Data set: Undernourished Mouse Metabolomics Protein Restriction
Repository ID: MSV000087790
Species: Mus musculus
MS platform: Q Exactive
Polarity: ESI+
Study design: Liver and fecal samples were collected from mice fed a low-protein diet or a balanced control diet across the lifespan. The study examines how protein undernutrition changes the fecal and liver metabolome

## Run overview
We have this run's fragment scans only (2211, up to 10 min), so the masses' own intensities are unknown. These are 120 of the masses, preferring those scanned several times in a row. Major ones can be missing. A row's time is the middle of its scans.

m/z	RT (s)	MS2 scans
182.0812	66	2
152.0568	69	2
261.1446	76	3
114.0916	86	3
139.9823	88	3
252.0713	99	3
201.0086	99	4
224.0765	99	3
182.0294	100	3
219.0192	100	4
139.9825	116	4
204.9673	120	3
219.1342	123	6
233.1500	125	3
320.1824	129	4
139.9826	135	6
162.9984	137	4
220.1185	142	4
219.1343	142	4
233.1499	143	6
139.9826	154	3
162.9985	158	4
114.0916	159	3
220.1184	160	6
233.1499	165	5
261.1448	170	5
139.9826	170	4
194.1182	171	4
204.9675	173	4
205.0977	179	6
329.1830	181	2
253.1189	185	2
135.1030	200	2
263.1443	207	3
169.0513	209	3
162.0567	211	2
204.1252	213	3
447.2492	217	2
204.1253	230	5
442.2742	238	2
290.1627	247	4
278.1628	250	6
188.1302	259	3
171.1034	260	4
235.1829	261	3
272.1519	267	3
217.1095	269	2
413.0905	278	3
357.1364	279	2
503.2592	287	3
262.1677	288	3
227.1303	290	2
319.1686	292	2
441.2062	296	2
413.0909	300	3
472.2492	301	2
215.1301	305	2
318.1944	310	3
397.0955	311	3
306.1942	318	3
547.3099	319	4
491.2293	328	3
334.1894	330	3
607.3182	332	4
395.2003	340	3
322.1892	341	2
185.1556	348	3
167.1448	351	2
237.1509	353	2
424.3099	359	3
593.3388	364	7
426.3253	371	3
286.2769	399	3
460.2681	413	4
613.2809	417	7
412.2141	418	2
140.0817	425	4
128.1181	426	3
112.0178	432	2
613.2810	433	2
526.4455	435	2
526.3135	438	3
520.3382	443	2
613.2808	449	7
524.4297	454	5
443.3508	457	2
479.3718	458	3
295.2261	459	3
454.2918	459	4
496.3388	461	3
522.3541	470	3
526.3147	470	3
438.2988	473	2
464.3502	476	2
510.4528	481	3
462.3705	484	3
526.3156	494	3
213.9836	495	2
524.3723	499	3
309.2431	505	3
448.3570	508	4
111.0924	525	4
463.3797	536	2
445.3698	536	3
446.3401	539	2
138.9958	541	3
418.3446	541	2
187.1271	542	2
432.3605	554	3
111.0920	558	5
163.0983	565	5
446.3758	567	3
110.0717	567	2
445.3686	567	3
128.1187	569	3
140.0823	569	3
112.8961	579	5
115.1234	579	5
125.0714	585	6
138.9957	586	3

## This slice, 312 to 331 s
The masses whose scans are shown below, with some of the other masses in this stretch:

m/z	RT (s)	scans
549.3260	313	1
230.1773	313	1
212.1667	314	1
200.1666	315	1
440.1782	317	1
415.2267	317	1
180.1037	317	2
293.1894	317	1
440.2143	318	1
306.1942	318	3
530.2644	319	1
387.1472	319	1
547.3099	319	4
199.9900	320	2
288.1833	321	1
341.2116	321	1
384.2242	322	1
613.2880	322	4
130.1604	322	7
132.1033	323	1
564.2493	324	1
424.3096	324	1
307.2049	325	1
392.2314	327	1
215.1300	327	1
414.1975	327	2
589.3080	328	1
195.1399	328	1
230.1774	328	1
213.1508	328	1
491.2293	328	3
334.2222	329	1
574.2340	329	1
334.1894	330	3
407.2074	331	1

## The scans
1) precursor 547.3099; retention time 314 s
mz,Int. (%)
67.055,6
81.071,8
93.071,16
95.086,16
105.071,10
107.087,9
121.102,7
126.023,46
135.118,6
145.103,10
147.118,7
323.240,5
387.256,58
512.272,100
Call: Best ion formula, uncertain: C26H47N2O8S+. This ion alone may not settle the call.
Peak formulas, by exact mass: 67.055: C5H7+ | 81.071: C6H9+ | 93.071: C7H9+ | 95.086: C7H11+ | 105.071: C8H9+ | 107.087: C8H11+ | 121.102: C9H13+ | 126.023: C2H8NO3S+ | 135.118: C10H15+ | 145.103: C11H13+ | 147.118: C11H15+ | 512.272: C26H42NO7S+

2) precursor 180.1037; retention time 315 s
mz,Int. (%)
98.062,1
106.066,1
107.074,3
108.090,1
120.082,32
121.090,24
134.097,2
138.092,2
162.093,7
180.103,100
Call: The ion is C10H14NO2+. Class: Pyridines and derivatives.
Peak formulas, by exact mass: 106.066: C7H8N+ | 120.082: C8H10N+ | 134.097: C9H12N+ | 138.092: C8H12NO+ | 162.093: C10H12NO+ | 180.103: C10H14NO2+ (precursor)

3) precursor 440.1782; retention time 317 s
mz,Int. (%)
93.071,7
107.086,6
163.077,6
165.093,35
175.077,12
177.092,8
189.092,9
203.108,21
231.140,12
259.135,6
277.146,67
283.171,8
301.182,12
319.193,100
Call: Small ions: 107.086 C8H11+, 93.071 C7H9+. Formula: undetermined. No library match.

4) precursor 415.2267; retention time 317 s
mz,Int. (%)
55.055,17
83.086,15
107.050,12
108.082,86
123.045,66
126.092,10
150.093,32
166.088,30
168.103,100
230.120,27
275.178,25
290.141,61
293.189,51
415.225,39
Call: Best ion formula, uncertain: C23H31N2O5+.
Peak formulas, by exact mass: 55.055: C4H7+ | 83.086: C6H11+ | 107.050: C7H7O+ | 108.082: C7H10N+ | 123.045: C7H7O2+ | 126.092: C7H12NO+ | 150.093: C9H12NO+ | 166.088: C9H12NO2+ | 168.103: C9H14NO2+ | 230.120: C14H16NO2+ | 290.141: C16H20NO4+ | 415.225: C23H31N2O5+ (precursor)

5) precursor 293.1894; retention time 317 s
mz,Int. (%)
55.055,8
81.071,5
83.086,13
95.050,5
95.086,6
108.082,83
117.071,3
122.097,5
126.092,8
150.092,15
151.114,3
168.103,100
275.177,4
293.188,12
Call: Best ion formula, uncertain: C16H25N2O3+. A better scan would help confirm this.
Peak formulas, by exact mass: 55.055: C4H7+ | 81.071: C6H9+ | 83.086: C6H11+ | 95.050: C6H7O+ | 95.086: C7H11+ | 108.082: C7H10N+ | 122.097: C8H12N+ | 126.092: C7H12NO+ | 150.092: C9H12NO+ | 168.103: C9H14NO2+ | 275.177: C16H23N2O2+ | 293.188: C16H25N2O3+ (precursor)

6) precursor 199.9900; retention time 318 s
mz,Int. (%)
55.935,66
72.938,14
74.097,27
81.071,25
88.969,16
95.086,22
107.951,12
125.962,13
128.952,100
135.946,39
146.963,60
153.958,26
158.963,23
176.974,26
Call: Likely inorganic or metal-containing ion.

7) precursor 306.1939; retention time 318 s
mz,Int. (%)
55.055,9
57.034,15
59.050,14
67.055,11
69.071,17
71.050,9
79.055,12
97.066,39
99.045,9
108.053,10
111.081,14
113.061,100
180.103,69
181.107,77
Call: Best ion formula, uncertain: C14H28NO6+. A better scan would help confirm this.
Peak formulas, by exact mass: 55.055: C4H7+ | 57.034: C3H5O+ | 59.050: C3H7O+ | 67.055: C5H7+ | 69.071: C5H9+ | 71.050: C4H7O+ | 79.055: C6H7+ | 97.066: C6H9O+ | 99.045: C5H7O2+ | 111.081: C7H11O+ | 113.061: C6H9O2+ | 181.107: C7H17O5+

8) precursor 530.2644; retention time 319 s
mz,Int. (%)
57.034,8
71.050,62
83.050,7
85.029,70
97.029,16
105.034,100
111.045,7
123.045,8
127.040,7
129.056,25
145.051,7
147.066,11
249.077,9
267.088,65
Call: Ion C25H40NO11+, likely [M+NH4]+ of C25H36O11; structure open.
Peak formulas, by exact mass: 57.034: C3H5O+ | 71.050: C4H7O+ | 83.050: C5H7O+ | 85.029: C4H5O2+ | 97.029: C5H5O2+ | 105.034: C7H5O+ | 111.045: C6H7O2+ | 123.045: C7H7O2+ | 127.040: C6H7O3+ | 129.056: C6H9O3+ | 145.051: C6H9O4+ | 147.066: C6H11O4+ | 249.077: C13H13O5+ | 267.088: C13H15O6+

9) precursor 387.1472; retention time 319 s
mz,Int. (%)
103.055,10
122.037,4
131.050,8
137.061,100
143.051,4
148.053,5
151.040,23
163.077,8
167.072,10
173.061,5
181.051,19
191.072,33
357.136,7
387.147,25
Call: The ion is C21H23O7+.
Peak formulas, by exact mass: 103.055: C8H7+ | 131.050: C9H7O+ | 137.061: C8H9O2+ | 151.040: C8H7O3+ | 163.077: C10H11O2+ | 167.072: C9H11O3+ | 173.061: C11H9O2+ | 181.051: C9H9O4+ | 191.072: C11H11O3+ | 357.136: C20H21O6+ | 387.147: C21H23O7+ (precursor)

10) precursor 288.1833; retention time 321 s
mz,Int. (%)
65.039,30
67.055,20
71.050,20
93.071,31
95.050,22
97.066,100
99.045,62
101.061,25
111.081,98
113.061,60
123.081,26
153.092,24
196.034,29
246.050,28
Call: The ion is C14H26NO5+.
Peak formulas, by exact mass: 65.039: C5H5+ | 67.055: C5H7+ | 71.050: C4H7O+ | 93.071: C7H9+ | 95.050: C6H7O+ | 97.066: C6H9O+ | 99.045: C5H7O2+ | 101.061: C5H9O2+ | 111.081: C7H11O+ | 113.061: C6H9O2+ | 123.081: C8H11O+ | 153.092: C9H13O2+

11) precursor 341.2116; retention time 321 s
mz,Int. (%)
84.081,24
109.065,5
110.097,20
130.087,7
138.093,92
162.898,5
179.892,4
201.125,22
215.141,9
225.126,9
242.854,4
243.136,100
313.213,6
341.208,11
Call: Small ions: 110.097 C7H12N+, 84.081 C5H10N+. Formula: undetermined. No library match.

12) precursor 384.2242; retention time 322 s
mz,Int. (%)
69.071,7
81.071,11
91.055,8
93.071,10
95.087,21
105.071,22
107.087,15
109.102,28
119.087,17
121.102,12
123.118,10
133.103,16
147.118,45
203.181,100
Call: Small ions: 123.118 C9H15+, 121.102 C9H13+, 109.102 C8H13+, 107.087 C8H11+, 95.087 C7H11+, 93.071 C7H9+, 81.071 C6H9+, 69.071 C5H9+. Formula candidates: C16H34NO9+, score 0.48. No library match.

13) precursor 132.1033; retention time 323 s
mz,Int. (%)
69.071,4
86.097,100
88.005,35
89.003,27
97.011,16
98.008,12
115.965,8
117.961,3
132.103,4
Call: Ion C6H14NO2+, likely [M+H]+ of C6H13NO2; structure open. Class: Carboxylic acids and derivatives. A better scan would help confirm this.
Possible structures for C6H13NO2 [M+H]+ (probability): Leucine, CC(C)CC(N)C(=O)O, p=11% | Isoleucine, CCC(C)C(N)C(=O)O, p=5% | Norleucine, CCCCC(N)C(=O)O, p=3% | other, p=81%
Peak formulas, by exact mass: 69.071: C5H9+ | 86.097: C5H12N+ | 132.103: C6H14NO2+ (precursor)

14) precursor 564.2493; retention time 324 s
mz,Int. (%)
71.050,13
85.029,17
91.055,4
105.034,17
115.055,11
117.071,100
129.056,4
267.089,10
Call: Tentatively CC1OC(OCC2OC(OCC=Cc3ccccc3)C(O)C(O)C2OC(=O)c2ccccc2)C(O)C(O)C1O or a related isomer (C28H34O11, [M+NH4]+). Class: Fatty Acyls.
Possible structures for C28H34O11 [M+NH4]+ (probability): CC1OC(OCC2OC(OCC=Cc3ccccc3)C(O)C(O)C2OC(=O)c2ccccc2)C(O)C(O)C1O, p=24% | other, p=76%
Peak formulas, by exact mass: 71.050: C4H7O+ | 85.029: C4H5O2+ | 91.055: C7H7+ | 105.034: C7H5O+ | 115.055: C9H7+ | 117.071: C9H9+ | 129.056: C6H9O3+ | 267.089: C13H15O6+

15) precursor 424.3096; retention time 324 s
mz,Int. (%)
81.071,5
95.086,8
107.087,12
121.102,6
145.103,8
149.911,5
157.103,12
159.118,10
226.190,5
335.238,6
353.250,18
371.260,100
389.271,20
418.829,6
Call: Ion C24H42NO5+, likely [M+NH4]+ of C24H38O5; structure open. Class: Steroids and steroid derivatives. A better scan would help confirm this.
Possible structures for C24H38O5 [M+NH4]+ (probability): 3-Dehydrocholic acid, CC(CCC(=O)O)C1CCC2C3C(O)CC4CC(=O)CCC4(C)C3CC(O)C12C, p=37% | CC(CCC(=O)O)C1CC(O)C2=C3CCC4CC(O)CCC4(C)C3CC(O)C21C, p=4% | other, p=59%
Peak formulas, by exact mass: 81.071: C6H9+ | 95.086: C7H11+ | 107.087: C8H11+ | 121.102: C9H13+ | 145.103: C11H13+ | 157.103: C12H13+ | 159.118: C12H15+ | 335.238: C24H31O+ | 353.250: C24H33O2+ | 371.260: C24H35O3+ | 389.271: C24H37O4+

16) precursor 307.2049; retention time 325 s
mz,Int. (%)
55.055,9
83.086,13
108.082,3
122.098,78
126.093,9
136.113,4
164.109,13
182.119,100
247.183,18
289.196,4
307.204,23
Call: Neutral losses: C2H4O2 to 247.183. Formula candidates: C17H27N2O3+, score 0.57. The first would be C17H26N2O3 as [M+H]+. Assuming C17H27N2O3+: fragments: 247.183 C15H23N2O+, 182.119 C10H16NO2+, 164.109 C10H14NO+, 126.093 C7H12NO+, 122.098 C8H12N+, 83.086 C6H11+, 55.055 C4H7+. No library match.

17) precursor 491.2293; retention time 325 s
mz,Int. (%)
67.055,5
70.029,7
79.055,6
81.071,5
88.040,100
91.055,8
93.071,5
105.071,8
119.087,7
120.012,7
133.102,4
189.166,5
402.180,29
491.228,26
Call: Ion C22H39N2O6S2+, likely [M+H]+ of C22H38N2O6S2; structure open.
Peak formulas, by exact mass: 67.055: C5H7+ | 70.029: C3H4NO+ | 79.055: C6H7+ | 81.071: C6H9+ | 88.040: C3H6NO2+ | 91.055: C7H7+ | 93.071: C7H9+ | 105.071: C8H9+ | 119.087: C9H11+ | 120.012: C3H6NO2S+ | 133.102: C10H13+ | 402.180: C19H32NO4S2+ | 491.228: C22H39N2O6S2+ (precursor)

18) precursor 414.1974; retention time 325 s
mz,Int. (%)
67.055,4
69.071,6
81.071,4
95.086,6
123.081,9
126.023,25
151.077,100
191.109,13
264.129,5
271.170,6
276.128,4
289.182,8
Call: Ion C20H32NO6S+, likely [M+H]+ of C20H31NO6S; structure open. Class: Benzopyrans. A better scan would help confirm this.
Possible structures for C20H31NO6S [M+H]+ (probability): Cc1c(O)cc2c(c1C)OC(C)(CCCC(C)C(=O)NCCS(=O)(=O)O)CC2 (in silico), p=18% | other, p=82%
Peak formulas, by exact mass: 69.071: C5H9+ | 81.071: C6H9+ | 95.086: C7H11+ | 123.081: C8H11O+ | 126.023: C2H8NO3S+ | 151.077: C9H11O2+ | 264.129: C11H22NO4S+ | 276.128: C12H22NO4S+

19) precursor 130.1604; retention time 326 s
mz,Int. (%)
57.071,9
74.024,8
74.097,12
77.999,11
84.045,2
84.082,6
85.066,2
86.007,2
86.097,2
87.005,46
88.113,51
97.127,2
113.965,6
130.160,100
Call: The ion is C8H20N+. A better scan would help confirm this.

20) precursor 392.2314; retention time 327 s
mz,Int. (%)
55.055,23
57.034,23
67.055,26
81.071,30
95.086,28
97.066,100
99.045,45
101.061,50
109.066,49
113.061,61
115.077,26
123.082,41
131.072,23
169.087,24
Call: Ion C18H34NO8+, likely [M+NH4]+ of C18H30O8; structure open. A better scan would help confirm this.
Possible structures for C18H30O8 [M+NH4]+ (probability): CC(OCC1CO1)C(OCC1CO1)C(OCC1CO1)C(C)OCC1CO1, p=7% | C(OCC(COCC1CO1)C(COCC1CO1)COCC1CO1)C1CO1, p=4% | other, p=89%
Peak formulas, by exact mass: 55.055: C4H7+ | 57.034: C3H5O+ | 67.055: C5H7+ | 81.071: C6H9+ | 95.086: C7H11+ | 97.066: C6H9O+ | 99.045: C5H7O2+ | 101.061: C5H9O2+ | 109.066: C7H9O+ | 113.061: C6H9O2+ | 115.077: C6H11O2+ | 123.082: C8H11O+ | 131.072: C6H11O3+ | 169.087: C9H13O3+

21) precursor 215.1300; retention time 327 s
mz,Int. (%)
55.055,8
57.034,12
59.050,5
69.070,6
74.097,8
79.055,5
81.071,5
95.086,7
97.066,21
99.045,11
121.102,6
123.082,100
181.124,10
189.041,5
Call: Ion C11H19O4+, likely [M+H]+ of C11H18O4; structure open.
Possible structures for C11H18O4 [M+H]+ (probability): COC1OC2(C)CC3CCCCC31OO2, p=6% | 2-((1S)-1-Hydroxypentyl)-4-methoxy-2,3-dihydropyran-6-one, CCCCC(O)C1CC(OC)=CC(=O)O1, p=4% | other, p=90%
Peak formulas, by exact mass: 55.055: C4H7+ | 57.034: C3H5O+ | 59.050: C3H7O+ | 69.070: C5H9+ | 79.055: C6H7+ | 81.071: C6H9+ | 95.086: C7H11+ | 97.066: C6H9O+ | 99.045: C5H7O2+ | 121.102: C9H13+ | 123.082: C8H11O+

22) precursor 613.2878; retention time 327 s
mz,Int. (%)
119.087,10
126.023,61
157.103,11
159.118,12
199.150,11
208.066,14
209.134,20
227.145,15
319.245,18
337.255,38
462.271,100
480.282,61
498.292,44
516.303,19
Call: Tentatively 3-Sulfocholyltaurine, CC(CCC(=O)NCCS(=O)(=O)O)C1CCC2C3C(O)CC4CC(OS(=O)(=O)O)CCC4(C)C3CC(O)C12C or a related isomer (C26H45NO10S2, [M+NH4]+). Class: Steroids and steroid derivatives.
Possible structures for C26H45NO10S2 [M+NH4]+ (probability): 3-Sulfocholyltaurine, CC(CCC(=O)NCCS(=O)(=O)O)C1CCC2C3C(O)CC4CC(OS(=O)(=O)O)CCC4(C)C3CC(O)C12C, p=26% | CC(CCC(=O)NCCS(=O)(=O)O)C1CCC2C3C(OS(=O)(=O)O)CC4CC(O)CCC4(C)C3CC(O)C12C, p=16% | other, p=58%
Peak formulas, by exact mass: 119.087: C9H11+ | 126.023: C2H8NO3S+ | 157.103: C12H13+ | 159.118: C12H15+ | 208.066: C7H14NO4S+ | 498.292: C23H48NO6S2+ | 516.303: C26H46NO7S+

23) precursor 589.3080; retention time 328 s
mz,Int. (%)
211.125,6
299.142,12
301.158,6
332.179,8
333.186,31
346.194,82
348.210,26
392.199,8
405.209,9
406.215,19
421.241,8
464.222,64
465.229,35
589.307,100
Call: Ion C33H41N4O6+, likely [M+H]+ of C33H40N4O6; structure open. Class: Tetrapyrroles and derivatives.
Possible structures for C33H40N4O6 [M+H]+ (probability): CC=C1C(=CC2=NC(=Cc3[nH]c(CC4NC(=O)C(CC)=C4C)c(C)c3CCC(=O)O)C(CCC(=O)O)=C2C)NC(=O)C1C (in silico), p=10% | other, p=90%
Peak formulas, by exact mass: 211.125: C14H15N2+ | 333.186: C23H25O2+ | 465.229: C28H33O6+ | 589.307: C33H41N4O6+ (precursor)

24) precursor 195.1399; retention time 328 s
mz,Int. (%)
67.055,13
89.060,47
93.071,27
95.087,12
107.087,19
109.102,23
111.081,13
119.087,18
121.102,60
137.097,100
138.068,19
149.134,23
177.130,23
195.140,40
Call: The ion is C12H19O2+. A better scan would help confirm this.
Peak formulas, by exact mass: 67.055: C5H7+ | 93.071: C7H9+ | 95.087: C7H11+ | 107.087: C8H11+ | 109.102: C8H13+ | 111.081: C7H11O+ | 119.087: C9H11+ | 121.102: C9H13+ | 137.097: C9H13O+ | 149.134: C11H17+ | 177.130: C12H17O+ | 195.140: C12H19O2+ (precursor)

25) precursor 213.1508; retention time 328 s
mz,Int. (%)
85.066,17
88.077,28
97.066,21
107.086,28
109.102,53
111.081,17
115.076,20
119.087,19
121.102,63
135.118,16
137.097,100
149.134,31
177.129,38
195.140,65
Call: Ion C12H21O3+, likely [M+H]+ of C12H20O3; structure open. A better scan would help confirm this.
Peak formulas, by exact mass: 85.066: C5H9O+ | 97.066: C6H9O+ | 107.086: C8H11+ | 109.102: C8H13+ | 111.081: C7H11O+ | 115.076: C6H11O2+ | 119.087: C9H11+ | 121.102: C9H13+ | 135.118: C10H15+ | 137.097: C9H13O+ | 149.134: C11H17+ | 177.129: C12H17O+ | 195.140: C12H19O2+

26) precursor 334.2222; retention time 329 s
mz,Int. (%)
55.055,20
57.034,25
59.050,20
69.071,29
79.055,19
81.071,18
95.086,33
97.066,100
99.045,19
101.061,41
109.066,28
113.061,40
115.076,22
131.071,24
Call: Ion C16H32NO6+, likely [M+NH4]+ of C16H28O6; structure open.
Peak formulas, by exact mass: 55.055: C4H7+ | 57.034: C3H5O+ | 59.050: C3H7O+ | 69.071: C5H9+ | 79.055: C6H7+ | 81.071: C6H9+ | 95.086: C7H11+ | 97.066: C6H9O+ | 99.045: C5H7O2+ | 101.061: C5H9O2+ | 109.066: C7H9O+ | 113.061: C6H9O2+ | 115.076: C6H11O2+ | 131.071: C6H11O3+

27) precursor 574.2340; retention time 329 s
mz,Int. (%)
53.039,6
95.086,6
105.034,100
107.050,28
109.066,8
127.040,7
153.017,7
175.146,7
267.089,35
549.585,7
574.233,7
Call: Best ion formula, uncertain: C29H36NO11+. A better scan would help confirm this.
Peak formulas, by exact mass: 53.039: C4H5+ | 95.086: C7H11+ | 105.034: C7H5O+ | 107.050: C7H7O+ | 109.066: C7H9O+ | 127.040: C6H7O3+ | 153.017: C7H5O4+ | 574.233: C29H36NO11+ (precursor)

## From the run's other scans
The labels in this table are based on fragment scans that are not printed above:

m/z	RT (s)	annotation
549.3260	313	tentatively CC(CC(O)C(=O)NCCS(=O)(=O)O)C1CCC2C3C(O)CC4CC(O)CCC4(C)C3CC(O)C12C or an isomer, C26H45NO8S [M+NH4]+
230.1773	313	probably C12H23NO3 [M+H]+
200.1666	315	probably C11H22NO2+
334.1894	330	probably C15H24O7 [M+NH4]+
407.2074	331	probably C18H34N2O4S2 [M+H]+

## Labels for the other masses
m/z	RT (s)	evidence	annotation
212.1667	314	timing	probably [M+H-H2O]+ of the molecule that gives 230.1773 (C12H23NO3)
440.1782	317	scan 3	unknown
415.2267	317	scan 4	tentatively C23H31N2O5+
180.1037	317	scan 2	C10H14NO2+
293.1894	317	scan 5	tentatively C16H25N2O3+
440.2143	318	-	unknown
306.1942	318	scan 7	tentatively C14H28NO6+
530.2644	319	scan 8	probably C25H36O11 [M+NH4]+
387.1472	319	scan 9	C21H23O7+
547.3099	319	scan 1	tentatively C26H47N2O8S+
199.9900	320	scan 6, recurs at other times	probably an inorganic or metal-containing ion (perhaps background, or a peak's tail)
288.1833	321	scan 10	C14H26NO5+
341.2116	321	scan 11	unknown
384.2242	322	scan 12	unknown
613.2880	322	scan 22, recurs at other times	tentatively 3-Sulfocholyltaurine or an isomer, C26H45NO10S2 [M+NH4]+ (perhaps background, or a peak's tail)
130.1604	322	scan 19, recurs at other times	probably C8H20N+ (perhaps background, or a peak's tail)
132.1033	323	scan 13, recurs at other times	probably C6H13NO2 [M+H]+ (perhaps background, or a peak's tail)
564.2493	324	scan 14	tentatively CC1OC(OCC2OC(OCC=Cc3ccccc3)C(O)C(O)C2OC(=O)c2ccccc2)C(O)C(O)C1O or an isomer, C28H34O11 [M+NH4]+
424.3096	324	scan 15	probably C24H38O5 [M+NH4]+
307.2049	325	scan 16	unknown
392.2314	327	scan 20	probably C18H30O8 [M+NH4]+
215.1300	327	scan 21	probably C11H18O4 [M+H]+
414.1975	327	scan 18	probably C20H31NO6S [M+H]+
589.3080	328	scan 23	probably C33H40N4O6 [M+H]+
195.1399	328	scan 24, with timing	probably [M+H-H2O]+ of the molecule that gives 213.1508 (C12H20O3)
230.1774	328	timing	probably [M+NH4]+ of the molecule that gives 213.1508 (C12H20O3)
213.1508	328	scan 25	probably C12H20O3 [M+H]+
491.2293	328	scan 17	probably C22H38N2O6S2 [M+H]+
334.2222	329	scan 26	probably C16H28O6 [M+NH4]+
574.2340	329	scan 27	tentatively C29H36NO11+

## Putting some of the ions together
- At 313 s, 2 masses probably come from one molecule, C12H23NO3: 230.1773 [M+H]+ and 212.1667 [M+H-H2O]+.
- At 328 s, 3 masses probably come from one molecule, C12H20O3: 213.1508 [M+H]+, 230.1774 [M+NH4]+ and 195.1399 [M+H-H2O]+.